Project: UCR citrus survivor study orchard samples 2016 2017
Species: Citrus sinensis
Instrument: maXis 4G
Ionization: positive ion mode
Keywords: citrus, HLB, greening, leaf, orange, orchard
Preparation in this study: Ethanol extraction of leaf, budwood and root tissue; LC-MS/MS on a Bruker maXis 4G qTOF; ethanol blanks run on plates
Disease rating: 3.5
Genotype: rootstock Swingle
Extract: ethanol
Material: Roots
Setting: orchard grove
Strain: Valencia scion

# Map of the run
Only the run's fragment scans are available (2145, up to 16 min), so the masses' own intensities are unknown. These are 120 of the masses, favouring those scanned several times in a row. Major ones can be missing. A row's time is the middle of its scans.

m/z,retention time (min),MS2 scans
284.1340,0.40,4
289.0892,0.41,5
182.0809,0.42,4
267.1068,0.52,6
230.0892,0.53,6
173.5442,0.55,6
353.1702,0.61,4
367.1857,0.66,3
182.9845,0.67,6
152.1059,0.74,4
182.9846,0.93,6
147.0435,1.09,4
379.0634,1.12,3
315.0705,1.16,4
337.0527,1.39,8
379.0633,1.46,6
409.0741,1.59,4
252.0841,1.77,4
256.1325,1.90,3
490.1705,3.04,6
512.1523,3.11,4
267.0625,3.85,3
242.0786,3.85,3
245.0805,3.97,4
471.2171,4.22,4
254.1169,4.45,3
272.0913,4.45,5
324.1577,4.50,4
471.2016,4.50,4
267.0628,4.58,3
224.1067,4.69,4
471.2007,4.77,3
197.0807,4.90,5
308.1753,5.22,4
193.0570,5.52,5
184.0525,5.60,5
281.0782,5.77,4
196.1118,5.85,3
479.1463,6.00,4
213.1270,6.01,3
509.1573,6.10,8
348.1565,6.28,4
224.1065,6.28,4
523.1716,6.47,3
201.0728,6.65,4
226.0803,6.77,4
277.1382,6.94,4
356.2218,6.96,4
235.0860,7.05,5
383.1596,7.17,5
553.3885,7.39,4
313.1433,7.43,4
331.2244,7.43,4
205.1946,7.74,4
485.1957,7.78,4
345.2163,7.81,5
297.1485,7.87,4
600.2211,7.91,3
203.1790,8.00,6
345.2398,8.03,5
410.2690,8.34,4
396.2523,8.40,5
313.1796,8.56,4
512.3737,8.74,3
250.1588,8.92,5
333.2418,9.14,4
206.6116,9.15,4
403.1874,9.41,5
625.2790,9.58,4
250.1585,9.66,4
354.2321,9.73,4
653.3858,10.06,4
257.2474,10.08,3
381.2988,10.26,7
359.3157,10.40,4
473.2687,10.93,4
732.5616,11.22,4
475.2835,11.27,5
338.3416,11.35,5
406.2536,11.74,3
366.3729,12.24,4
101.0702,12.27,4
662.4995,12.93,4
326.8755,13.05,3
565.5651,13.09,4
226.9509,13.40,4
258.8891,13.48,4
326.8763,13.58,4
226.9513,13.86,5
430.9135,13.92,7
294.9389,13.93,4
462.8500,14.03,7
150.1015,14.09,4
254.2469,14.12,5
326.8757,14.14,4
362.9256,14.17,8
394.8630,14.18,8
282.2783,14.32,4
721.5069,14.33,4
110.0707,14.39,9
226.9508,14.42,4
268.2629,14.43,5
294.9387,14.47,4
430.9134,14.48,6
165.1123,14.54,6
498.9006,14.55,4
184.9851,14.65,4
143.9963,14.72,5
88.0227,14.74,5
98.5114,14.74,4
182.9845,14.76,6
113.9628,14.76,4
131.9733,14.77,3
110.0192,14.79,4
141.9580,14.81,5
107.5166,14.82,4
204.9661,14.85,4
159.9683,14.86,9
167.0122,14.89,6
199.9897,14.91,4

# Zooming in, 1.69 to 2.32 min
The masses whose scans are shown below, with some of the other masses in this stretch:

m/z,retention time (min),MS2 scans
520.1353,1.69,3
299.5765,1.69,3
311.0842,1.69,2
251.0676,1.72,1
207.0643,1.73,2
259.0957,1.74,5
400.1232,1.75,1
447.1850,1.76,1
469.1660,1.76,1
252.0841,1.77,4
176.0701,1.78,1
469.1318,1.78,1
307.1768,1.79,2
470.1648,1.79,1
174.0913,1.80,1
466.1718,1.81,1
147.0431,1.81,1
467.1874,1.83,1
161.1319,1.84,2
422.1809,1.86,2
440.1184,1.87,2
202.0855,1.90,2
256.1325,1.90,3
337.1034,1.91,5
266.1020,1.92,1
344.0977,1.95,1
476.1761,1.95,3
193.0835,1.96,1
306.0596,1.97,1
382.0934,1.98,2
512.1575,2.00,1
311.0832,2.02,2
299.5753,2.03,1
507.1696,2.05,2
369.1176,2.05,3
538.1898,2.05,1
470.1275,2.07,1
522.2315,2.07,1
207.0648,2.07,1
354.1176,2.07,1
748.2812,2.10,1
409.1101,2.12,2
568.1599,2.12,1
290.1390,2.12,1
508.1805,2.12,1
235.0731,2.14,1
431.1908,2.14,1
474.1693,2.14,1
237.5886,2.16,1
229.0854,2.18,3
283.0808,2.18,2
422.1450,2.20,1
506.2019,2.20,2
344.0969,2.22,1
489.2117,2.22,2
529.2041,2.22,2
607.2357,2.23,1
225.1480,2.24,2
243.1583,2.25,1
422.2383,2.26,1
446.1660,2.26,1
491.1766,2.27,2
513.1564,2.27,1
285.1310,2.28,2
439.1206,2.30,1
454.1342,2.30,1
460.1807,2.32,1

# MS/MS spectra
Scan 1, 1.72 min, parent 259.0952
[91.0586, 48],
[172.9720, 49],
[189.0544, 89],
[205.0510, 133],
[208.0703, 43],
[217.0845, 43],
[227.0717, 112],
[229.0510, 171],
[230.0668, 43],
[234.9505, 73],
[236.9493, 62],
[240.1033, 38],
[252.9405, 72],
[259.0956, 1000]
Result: Ion formula C15H15O4+; adduct and structure open. A better scan would help confirm this.

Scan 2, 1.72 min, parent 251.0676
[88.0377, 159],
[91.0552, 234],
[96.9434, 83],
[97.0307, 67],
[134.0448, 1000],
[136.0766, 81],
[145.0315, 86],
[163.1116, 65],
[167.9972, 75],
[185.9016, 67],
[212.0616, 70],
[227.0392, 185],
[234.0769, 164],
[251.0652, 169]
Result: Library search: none. Candidate ion formulas, none certain: C11H11N2O5+, score 0.10. Low-mass fragments fit 88.0377 C3H6NO2+.

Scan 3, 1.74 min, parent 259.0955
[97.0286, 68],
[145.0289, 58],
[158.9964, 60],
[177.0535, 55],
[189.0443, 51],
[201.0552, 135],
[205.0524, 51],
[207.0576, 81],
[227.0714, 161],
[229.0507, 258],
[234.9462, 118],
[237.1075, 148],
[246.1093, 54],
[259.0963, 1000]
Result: Best ion formula, uncertain: C15H15O4+.

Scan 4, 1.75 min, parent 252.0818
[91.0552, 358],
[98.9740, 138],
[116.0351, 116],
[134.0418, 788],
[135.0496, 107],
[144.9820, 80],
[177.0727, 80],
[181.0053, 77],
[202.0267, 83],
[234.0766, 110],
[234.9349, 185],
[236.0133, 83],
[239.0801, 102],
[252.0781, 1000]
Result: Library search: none. No confident formula.

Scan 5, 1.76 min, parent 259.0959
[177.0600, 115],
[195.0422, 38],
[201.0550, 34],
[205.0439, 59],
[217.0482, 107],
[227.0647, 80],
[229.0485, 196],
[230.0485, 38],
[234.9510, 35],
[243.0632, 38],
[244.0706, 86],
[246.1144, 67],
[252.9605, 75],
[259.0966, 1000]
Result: Ion formula C15H15O4+; adduct and structure open.

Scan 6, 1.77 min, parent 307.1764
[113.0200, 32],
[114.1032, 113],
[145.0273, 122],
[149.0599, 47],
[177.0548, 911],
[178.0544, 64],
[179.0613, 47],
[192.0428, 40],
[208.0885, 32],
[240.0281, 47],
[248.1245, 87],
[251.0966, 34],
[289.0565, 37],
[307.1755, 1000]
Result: Ion C15H23N4O3+, likely [M+H]+ of C15H22N4O3; structure open. Likely class: Cinnamic acids and derivatives.
Structure candidates for C15H22N4O3 [M+H]+, most likely first:
  Feruloyl agmatine, COc1cc(C=CC(=O)NCCCCNC(=N)N)ccc1O: 0.43
  something else: 0.57
Annotated peaks:
  307.1755: C15H23N4O3+ precursor
  177.0548: C10H9O3+
  149.0599: C9H9O2+
  145.0273: C9H5O2+

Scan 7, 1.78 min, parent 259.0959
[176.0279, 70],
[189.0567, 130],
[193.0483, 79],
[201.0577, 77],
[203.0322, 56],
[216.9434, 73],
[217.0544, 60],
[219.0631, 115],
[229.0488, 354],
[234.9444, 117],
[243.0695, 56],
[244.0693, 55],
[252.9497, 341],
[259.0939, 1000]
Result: Best ion formula, uncertain: C15H15O4+.

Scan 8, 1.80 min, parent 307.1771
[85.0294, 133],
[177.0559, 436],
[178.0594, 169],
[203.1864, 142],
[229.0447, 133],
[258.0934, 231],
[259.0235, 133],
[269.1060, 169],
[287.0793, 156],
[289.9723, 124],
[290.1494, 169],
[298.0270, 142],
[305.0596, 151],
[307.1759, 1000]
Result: Ion formula C15H23N4O3+; adduct and structure open. A better scan would help confirm this.

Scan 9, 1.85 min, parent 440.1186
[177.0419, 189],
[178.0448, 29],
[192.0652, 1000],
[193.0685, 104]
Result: Ion C19H22NO11+, likely [M+H]+ of C19H21NO11; structure open. Likely class: Organooxygen compounds.
Annotated peaks:
  192.0652: C10H10NO3+

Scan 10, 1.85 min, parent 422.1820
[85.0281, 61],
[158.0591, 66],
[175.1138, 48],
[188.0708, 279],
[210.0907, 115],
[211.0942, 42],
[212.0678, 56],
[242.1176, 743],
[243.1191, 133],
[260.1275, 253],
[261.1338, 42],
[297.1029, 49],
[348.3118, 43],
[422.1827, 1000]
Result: Ion C21H28NO8+, likely [M+H]+ of C21H27NO8; structure open. Likely class: Quinolines and derivatives.
Structure candidates for C21H27NO8 [M+H]+, most likely first:
  COc1c2c(nc3ccccc13)OC(C)(C)C(OC1OC(CO)C(O)C(O)C1O)C2 (in silico): 0.12
  something else: 0.88
Annotated peaks:
  422.1827: C21H28NO8+ precursor
  260.1275: C15H18NO3+
  242.1176: C15H16NO2+
  210.0907: C14H12NO+
  188.0708: C11H10NO2+
  158.0591: C10H8NO+
  85.0281: C4H5O2+

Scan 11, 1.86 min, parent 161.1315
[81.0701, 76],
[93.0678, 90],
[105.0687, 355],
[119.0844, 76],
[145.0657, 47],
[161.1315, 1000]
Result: Best ion formula, uncertain: C12H17+. A better scan would help confirm this.
Annotated peaks:
  161.1315: C12H17+ precursor
  119.0844: C9H11+ (loss of C3H6)
  105.0687: C8H9+ (loss of C4H8)
  81.0701: C6H9+ (loss of C6H8)

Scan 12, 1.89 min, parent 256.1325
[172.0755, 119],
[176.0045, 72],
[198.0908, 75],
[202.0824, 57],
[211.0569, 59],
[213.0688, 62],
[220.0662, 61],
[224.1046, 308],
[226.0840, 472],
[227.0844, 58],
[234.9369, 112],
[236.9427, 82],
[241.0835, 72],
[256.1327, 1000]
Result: Best ion formula, uncertain: C16H18NO2+.
Structure candidates for C16H17NO2 [M+H]+, most likely first:
  Carbazomycin A, COc1c(C)c(C)c2[nH]c3ccccc3c2c1OC: 0.13
  N-Methylschinifoline, C=C(C)C=Cc1c(OC)c2ccccc2n(C)c1=O: 0.03
  something else: 0.84
Annotated peaks:
  256.1327: C16H18NO2+ precursor
  226.0840: C14H12NO2+ (loss of C2H6)
  224.1046: C15H14NO+ (loss of CH4O)
  198.0908: C13H12NO+ (loss of C3H6O)
  172.0755: C11H10NO+ (loss of C5H8O)

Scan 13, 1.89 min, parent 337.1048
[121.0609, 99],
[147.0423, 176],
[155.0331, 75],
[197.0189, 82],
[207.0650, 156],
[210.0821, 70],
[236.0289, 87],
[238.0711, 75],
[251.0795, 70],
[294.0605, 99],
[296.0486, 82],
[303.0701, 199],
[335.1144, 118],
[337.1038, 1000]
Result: Best ion formula, uncertain: C18H18NaO5+. A better scan would help confirm this.

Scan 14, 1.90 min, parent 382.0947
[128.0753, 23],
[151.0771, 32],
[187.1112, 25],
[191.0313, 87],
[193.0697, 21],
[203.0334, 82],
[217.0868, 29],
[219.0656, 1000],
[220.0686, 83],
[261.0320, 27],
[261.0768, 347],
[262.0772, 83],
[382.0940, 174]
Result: Best ion formula, uncertain: C17H20NO7S+.
Annotated peaks:
  382.0940: C17H20NO7S+ precursor
  219.0656: C12H11O4+
  203.0334: C11H7O4+

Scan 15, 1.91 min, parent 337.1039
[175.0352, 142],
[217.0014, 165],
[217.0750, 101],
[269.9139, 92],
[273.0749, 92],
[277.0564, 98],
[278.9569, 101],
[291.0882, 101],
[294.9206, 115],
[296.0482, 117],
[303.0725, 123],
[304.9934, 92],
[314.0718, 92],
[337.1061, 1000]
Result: Best ion formula, uncertain: C18H18NaO5+. A better scan would help confirm this.

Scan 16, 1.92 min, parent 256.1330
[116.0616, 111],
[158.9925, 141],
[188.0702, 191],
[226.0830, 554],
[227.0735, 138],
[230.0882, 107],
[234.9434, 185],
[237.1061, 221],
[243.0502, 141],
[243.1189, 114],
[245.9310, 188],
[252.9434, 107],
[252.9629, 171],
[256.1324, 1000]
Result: Best ion formula, uncertain: C16H18NO2+. Some main peaks are unassigned, so the spectrum may be mixed.

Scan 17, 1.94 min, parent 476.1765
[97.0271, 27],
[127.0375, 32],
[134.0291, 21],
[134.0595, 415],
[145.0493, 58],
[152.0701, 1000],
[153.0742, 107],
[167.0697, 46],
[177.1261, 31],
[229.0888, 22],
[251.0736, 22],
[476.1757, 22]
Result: Ion formula C20H30NO12+; adduct and structure open.
Annotated peaks:
  476.1757: C20H30NO12+ precursor
  167.0697: C9H11O3+
  152.0701: C8H10NO2+
  145.0493: C6H9O4+
  134.0595: C8H8NO+

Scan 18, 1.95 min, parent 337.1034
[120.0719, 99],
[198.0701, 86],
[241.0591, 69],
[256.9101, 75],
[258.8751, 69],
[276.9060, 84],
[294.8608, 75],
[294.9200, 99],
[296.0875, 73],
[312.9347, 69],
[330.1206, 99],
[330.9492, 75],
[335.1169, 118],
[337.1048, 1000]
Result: Best ion formula, uncertain: C18H18NaO5+. A better scan would help confirm this.

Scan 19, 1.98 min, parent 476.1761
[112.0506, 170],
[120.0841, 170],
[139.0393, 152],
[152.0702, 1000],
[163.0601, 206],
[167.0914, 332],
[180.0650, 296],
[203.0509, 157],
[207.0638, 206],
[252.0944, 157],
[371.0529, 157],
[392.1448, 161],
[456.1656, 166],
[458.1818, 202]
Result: Best ion formula, uncertain: C20H30NO12+.
Annotated peaks:
  207.0638: C11H11O4+
  180.0650: C9H10NO3+
  167.0914: C6H15O5+
  163.0601: C6H11O5+
  152.0702: C8H10NO2+
  139.0393: C7H7O3+

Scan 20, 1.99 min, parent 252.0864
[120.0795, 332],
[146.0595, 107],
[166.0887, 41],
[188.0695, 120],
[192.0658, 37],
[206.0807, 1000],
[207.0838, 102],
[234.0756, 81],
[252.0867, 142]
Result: Likely n-carboxyacetyl-d-phenylalanine, O=C(O)CC(=O)NC(Cc1ccccc1)C(=O)O (C12H13NO5, [M+H]+). Likely class: Carboxylic acids and derivatives.
Structure candidates for C12H13NO5 [M+H]+, most likely first:
  n-carboxyacetyl-d-phenylalanine, O=C(O)CC(=O)NC(Cc1ccccc1)C(=O)O: 0.74
  something else: 0.26
Annotated peaks:
  252.0867: C12H14NO5+ precursor
  234.0756: C12H12NO4+ (loss of H2O)
  206.0807: C11H12NO3+ (loss of CH2O2)
  188.0695: C11H10NO2+ (loss of CH2O2 + H2O)
  146.0595: C9H8NO+
  120.0795: C8H10N+ phenylalanine immonium

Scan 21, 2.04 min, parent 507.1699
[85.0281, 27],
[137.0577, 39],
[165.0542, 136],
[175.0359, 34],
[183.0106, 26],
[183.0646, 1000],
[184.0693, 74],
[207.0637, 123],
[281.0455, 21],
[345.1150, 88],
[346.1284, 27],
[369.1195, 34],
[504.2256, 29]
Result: Ion C21H31O14+, likely [M+H]+ of C21H30O14; structure open. Likely class: Organooxygen compounds.
Annotated peaks:
  345.1150: C15H21O9+
  207.0637: C11H11O4+
  183.0646: C9H11O4+
  165.0542: C9H9O3+

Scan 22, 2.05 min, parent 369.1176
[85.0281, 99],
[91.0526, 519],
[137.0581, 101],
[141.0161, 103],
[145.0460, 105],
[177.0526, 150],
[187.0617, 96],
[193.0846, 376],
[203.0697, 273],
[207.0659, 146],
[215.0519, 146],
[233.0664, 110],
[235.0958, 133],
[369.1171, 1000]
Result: Best ion formula, uncertain: C17H21O9+.
Annotated peaks:
  369.1171: C17H21O9+ precursor
  235.0958: C13H15O4+
  233.0664: C9H13O7+
  207.0659: C11H11O4+
  203.0697: C12H11O3+
  193.0846: C11H13O3+
  177.0526: C10H9O3+
  137.0581: C8H9O2+
  91.0526: C7H7+
  85.0281: C4H5O2+

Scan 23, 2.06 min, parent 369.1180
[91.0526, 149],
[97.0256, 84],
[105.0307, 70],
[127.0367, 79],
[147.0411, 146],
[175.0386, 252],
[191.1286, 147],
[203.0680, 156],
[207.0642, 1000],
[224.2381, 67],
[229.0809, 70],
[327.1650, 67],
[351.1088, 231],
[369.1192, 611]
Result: Ion C17H21O9+, likely [M+H]+ of C17H20O9; structure open.
Annotated peaks:
  369.1192: C17H21O9+ precursor
  351.1088: C17H19O8+ (loss of H2O)
  207.0642: C11H11O4+
  203.0680: C12H11O3+
  175.0386: C10H7O3+
  91.0526: C7H7+

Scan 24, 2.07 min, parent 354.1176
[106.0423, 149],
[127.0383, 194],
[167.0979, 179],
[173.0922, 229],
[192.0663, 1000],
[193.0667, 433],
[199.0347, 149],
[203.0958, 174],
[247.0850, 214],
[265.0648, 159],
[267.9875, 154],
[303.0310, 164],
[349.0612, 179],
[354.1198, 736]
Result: Best ion formula, uncertain: C16H20NO8+. A better scan would help confirm this.

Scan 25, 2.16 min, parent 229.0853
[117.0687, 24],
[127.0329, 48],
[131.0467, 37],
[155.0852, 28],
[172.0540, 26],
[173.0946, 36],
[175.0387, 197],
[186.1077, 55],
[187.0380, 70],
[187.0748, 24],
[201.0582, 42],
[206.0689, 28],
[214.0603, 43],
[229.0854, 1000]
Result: Ion formula C14H13O3+; adduct and structure open. Likely class: Coumarins and derivatives.
Structure candidates for C14H12O3 [M+H]+, most likely first:
  angenomalin, C=C(C)C1Cc2c(ccc3ccc(=O)oc23)O1: 0.13
  2-prop-1-en-2-yl-2,3-dihydrofuro[2,3-g]chromen-6-one, C=C(C)C1Cc2cc3oc(=O)ccc3cc2O1: 0.08
  something else: 0.79
Annotated peaks:
  229.0854: C14H13O3+ precursor
  187.0748: C12H11O2+ (loss of C2H2O)
  187.0380: C11H7O3+ (loss of C3H6)
  175.0387: C10H7O3+ (loss of C4H6)
  173.0946: C12H13O+ (loss of C2O2)
  155.0852: C12H11+ (loss of C2H2O3)
  117.0687: C9H9+

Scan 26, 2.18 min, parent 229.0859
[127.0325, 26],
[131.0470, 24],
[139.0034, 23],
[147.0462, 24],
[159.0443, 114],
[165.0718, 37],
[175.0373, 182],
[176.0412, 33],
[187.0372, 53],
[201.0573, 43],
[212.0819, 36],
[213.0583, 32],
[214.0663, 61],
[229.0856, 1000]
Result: Ion formula C14H13O3+; adduct and structure open. Likely class: Coumarins and derivatives.
Structure candidates, most likely first:
  2-prop-1-en-2-yl-2,3-dihydrofuro[2,3-g]chromen-6-one, C=C(C)C1Cc2cc3oc(=O)ccc3cc2O1 as [M+H]+: 0.09
  Marmesin, CC(C)(O)C1Cc2cc3ccc(=O)oc3cc2O1 as [M+H-H2O]+: 0.08
  something else: 0.83
Annotated peaks:
  229.0856: C14H13O3+ precursor
  187.0372: C11H7O3+ (loss of C3H6)
  175.0373: C10H7O3+ (loss of C4H6)
  159.0443: C10H7O2+ (loss of C4H6O)

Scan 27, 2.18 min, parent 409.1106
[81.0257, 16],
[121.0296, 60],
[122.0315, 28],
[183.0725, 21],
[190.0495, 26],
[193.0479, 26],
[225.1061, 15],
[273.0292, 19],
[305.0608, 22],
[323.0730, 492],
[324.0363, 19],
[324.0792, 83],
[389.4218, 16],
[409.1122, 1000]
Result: Best ion formula, uncertain: C17H22NaO10+. A better scan would help confirm this.
Annotated peaks:
  409.1122: C17H22NaO10+ precursor
  305.0608: C13H14NaO7+

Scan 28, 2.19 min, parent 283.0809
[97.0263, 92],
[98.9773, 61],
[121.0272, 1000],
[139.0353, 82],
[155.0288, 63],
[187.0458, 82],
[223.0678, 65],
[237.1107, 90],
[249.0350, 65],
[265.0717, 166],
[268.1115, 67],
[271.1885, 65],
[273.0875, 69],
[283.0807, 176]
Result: Best ion formula, uncertain: C13H15O7+.
Annotated peaks:
  283.0807: C13H15O7+ precursor
  265.0717: C13H13O6+ (loss of H2O)
  121.0272: C7H5O2+

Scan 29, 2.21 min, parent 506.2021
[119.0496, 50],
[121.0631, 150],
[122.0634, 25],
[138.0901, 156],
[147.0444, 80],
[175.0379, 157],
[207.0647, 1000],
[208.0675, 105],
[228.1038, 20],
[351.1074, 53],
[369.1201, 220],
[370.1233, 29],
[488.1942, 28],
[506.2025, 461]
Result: Ion C25H32NO10+, likely [M+H]+ of C25H31NO10; structure open.
Structure candidates for C25H31NO10 [M+H]+, most likely first:
  COc1cc(C=CC(=O)OCC2OC(Oc3ccc(CCN)cc3)C(O)C(O)C2O)cc(OC)c1O (in silico): 0.19
  something else: 0.81
Annotated peaks:
  506.2025: C25H32NO10+ precursor
  351.1074: C17H19O8+
  207.0647: C11H11O4+
  175.0379: C10H7O3+
  147.0444: C9H7O2+
  138.0901: C8H12NO+
  121.0631: C8H9O+
  119.0496: C8H7O+

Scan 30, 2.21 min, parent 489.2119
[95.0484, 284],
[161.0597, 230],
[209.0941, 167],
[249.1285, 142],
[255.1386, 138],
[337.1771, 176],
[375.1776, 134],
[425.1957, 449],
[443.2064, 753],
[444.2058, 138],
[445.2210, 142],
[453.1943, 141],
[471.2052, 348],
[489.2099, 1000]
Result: Best ion formula, uncertain: C26H33O9+.
Annotated peaks:
  489.2099: C26H33O9+ precursor
  445.2210: C25H33O7+ (loss of CO2)
  443.2064: C25H31O7+ (loss of CH2O2)
  425.1957: C25H29O6+ (loss of CH2O2 + H2O)
  375.1776: C21H27O6+
  337.1771: C22H25O3+
  255.1386: C17H19O2+
  249.1285: C18H17O+
  209.0941: C15H13O+
  161.0597: C10H9O2+
  95.0484: C6H7O+

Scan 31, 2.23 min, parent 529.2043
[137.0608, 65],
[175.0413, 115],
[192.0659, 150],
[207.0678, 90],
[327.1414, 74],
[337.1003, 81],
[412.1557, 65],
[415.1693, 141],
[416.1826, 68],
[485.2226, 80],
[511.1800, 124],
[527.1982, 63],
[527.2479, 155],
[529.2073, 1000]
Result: Best ion formula, uncertain: C26H34NaO10+. A better scan would help confirm this.

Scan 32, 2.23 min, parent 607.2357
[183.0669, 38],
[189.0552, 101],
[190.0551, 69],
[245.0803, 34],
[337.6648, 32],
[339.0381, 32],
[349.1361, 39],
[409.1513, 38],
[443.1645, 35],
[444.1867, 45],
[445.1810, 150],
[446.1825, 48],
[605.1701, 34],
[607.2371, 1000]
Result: Best ion formula, uncertain: C28H40NaO13+. A better scan would help confirm this.
Annotated peaks:
  607.2371: C28H40NaO13+ precursor
  445.1810: C22H30NaO8+
  443.1645: C22H28NaO8+
  245.0803: C14H13O4+
  189.0552: C11H9O3+

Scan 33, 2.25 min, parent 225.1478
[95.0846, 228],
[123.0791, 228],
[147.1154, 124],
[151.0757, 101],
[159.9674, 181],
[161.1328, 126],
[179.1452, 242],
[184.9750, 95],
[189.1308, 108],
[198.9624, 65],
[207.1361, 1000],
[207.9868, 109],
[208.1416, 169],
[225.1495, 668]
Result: Ion C13H21O3+, likely [M+H]+ of C13H20O3; structure open. A better scan would help confirm this.
Structure candidates for C13H20O3 [M+H]+, most likely first:
  Cadopherone D, CCC(C)C1=C2C(=O)OCC2C(C)C(C)O1: 0.18
  CC(=O)C=CC12OC1(C)CC(O)CC2(C)C: 0.09
  Cadopherone A, CCC(C)C1=C2C(=O)OC(C)C(C)C2CO1: 0.09
  something else: 0.64
Annotated peaks:
  225.1495: C13H21O3+ precursor
  207.1361: C13H19O2+ (loss of H2O)
  161.1328: C12H17+ (loss of CH2O2 + H2O)
  151.0757: C9H11O2+ (loss of C4H10O)
  147.1154: C11H15+ (loss of C2H6O3)
  123.0791: C8H11O+
  95.0846: C7H11+

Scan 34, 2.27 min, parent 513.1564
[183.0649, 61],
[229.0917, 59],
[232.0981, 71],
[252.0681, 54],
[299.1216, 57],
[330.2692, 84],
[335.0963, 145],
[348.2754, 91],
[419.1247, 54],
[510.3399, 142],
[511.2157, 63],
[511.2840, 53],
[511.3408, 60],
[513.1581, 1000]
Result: Ion formula C21H30NaO13+; adduct and structure open. This ion alone may not settle the call.

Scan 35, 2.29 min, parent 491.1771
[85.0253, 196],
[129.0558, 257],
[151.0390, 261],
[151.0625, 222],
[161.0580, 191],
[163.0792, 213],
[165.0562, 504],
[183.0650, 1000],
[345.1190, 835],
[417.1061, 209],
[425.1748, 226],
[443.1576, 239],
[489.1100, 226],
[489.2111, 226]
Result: Ion formula C21H31O13+; adduct and structure open. A better scan would help confirm this.

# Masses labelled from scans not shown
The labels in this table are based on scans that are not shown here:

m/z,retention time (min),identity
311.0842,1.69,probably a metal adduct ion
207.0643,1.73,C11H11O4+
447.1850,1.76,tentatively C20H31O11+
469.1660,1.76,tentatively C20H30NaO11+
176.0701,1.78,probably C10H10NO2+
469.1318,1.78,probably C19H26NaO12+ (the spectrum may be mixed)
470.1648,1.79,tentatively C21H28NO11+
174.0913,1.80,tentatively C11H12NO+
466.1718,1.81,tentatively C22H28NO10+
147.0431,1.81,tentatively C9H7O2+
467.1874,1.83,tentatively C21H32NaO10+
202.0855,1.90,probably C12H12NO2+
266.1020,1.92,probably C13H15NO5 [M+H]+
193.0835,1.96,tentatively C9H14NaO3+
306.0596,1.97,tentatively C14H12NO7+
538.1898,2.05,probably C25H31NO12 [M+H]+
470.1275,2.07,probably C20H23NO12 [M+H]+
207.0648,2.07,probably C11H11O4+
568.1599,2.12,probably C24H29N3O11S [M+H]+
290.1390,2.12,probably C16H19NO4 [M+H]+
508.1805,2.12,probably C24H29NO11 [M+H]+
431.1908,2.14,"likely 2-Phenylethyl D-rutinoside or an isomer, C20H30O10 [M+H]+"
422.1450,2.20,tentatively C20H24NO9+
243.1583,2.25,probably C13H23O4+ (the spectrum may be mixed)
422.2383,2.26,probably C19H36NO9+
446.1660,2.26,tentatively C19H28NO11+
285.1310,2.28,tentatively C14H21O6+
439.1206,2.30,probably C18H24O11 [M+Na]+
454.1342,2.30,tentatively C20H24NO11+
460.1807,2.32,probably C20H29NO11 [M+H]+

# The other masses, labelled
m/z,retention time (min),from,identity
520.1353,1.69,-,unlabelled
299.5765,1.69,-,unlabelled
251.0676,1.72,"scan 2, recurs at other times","unlabelled (perhaps background, or a peak's tail)"
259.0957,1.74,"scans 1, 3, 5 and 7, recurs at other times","probably C15H15O4+ (perhaps background, or a peak's tail)"
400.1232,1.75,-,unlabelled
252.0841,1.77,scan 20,"likely n-carboxyacetyl-d-phenylalanine, C12H13NO5 [M+H]+"
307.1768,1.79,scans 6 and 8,probably C15H22N4O3 [M+H]+
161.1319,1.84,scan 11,tentatively C12H17+
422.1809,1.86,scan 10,probably C21H27NO8 [M+H]+
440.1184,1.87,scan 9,probably C19H21NO11 [M+H]+
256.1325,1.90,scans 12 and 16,tentatively C16H18NO2+
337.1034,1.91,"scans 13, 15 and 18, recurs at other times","tentatively C18H18NaO5+ (perhaps background, or a peak's tail)"
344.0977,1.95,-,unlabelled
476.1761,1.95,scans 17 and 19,C20H30NO12+
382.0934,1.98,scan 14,tentatively C17H20NO7S+
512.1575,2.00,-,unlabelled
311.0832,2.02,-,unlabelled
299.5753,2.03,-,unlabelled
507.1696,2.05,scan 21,probably C21H30O14 [M+H]+
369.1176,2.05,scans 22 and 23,probably C17H20O9 [M+H]+
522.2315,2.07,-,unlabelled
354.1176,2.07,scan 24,tentatively C16H20NO8+
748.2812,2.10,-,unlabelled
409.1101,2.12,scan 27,tentatively C17H22NaO10+
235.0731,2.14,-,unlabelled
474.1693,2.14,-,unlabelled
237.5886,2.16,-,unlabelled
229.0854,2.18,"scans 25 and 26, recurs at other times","C14H13O3+ (perhaps background, or a peak's tail)"
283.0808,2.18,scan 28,tentatively C13H15O7+
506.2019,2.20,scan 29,probably C25H31NO10 [M+H]+
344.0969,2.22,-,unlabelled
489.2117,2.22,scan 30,tentatively C26H33O9+
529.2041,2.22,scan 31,tentatively C26H34NaO10+
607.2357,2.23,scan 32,tentatively C28H40NaO13+
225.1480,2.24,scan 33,probably C13H20O3 [M+H]+
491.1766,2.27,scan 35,probably C21H31O13+
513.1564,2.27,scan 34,probably C21H30NaO13+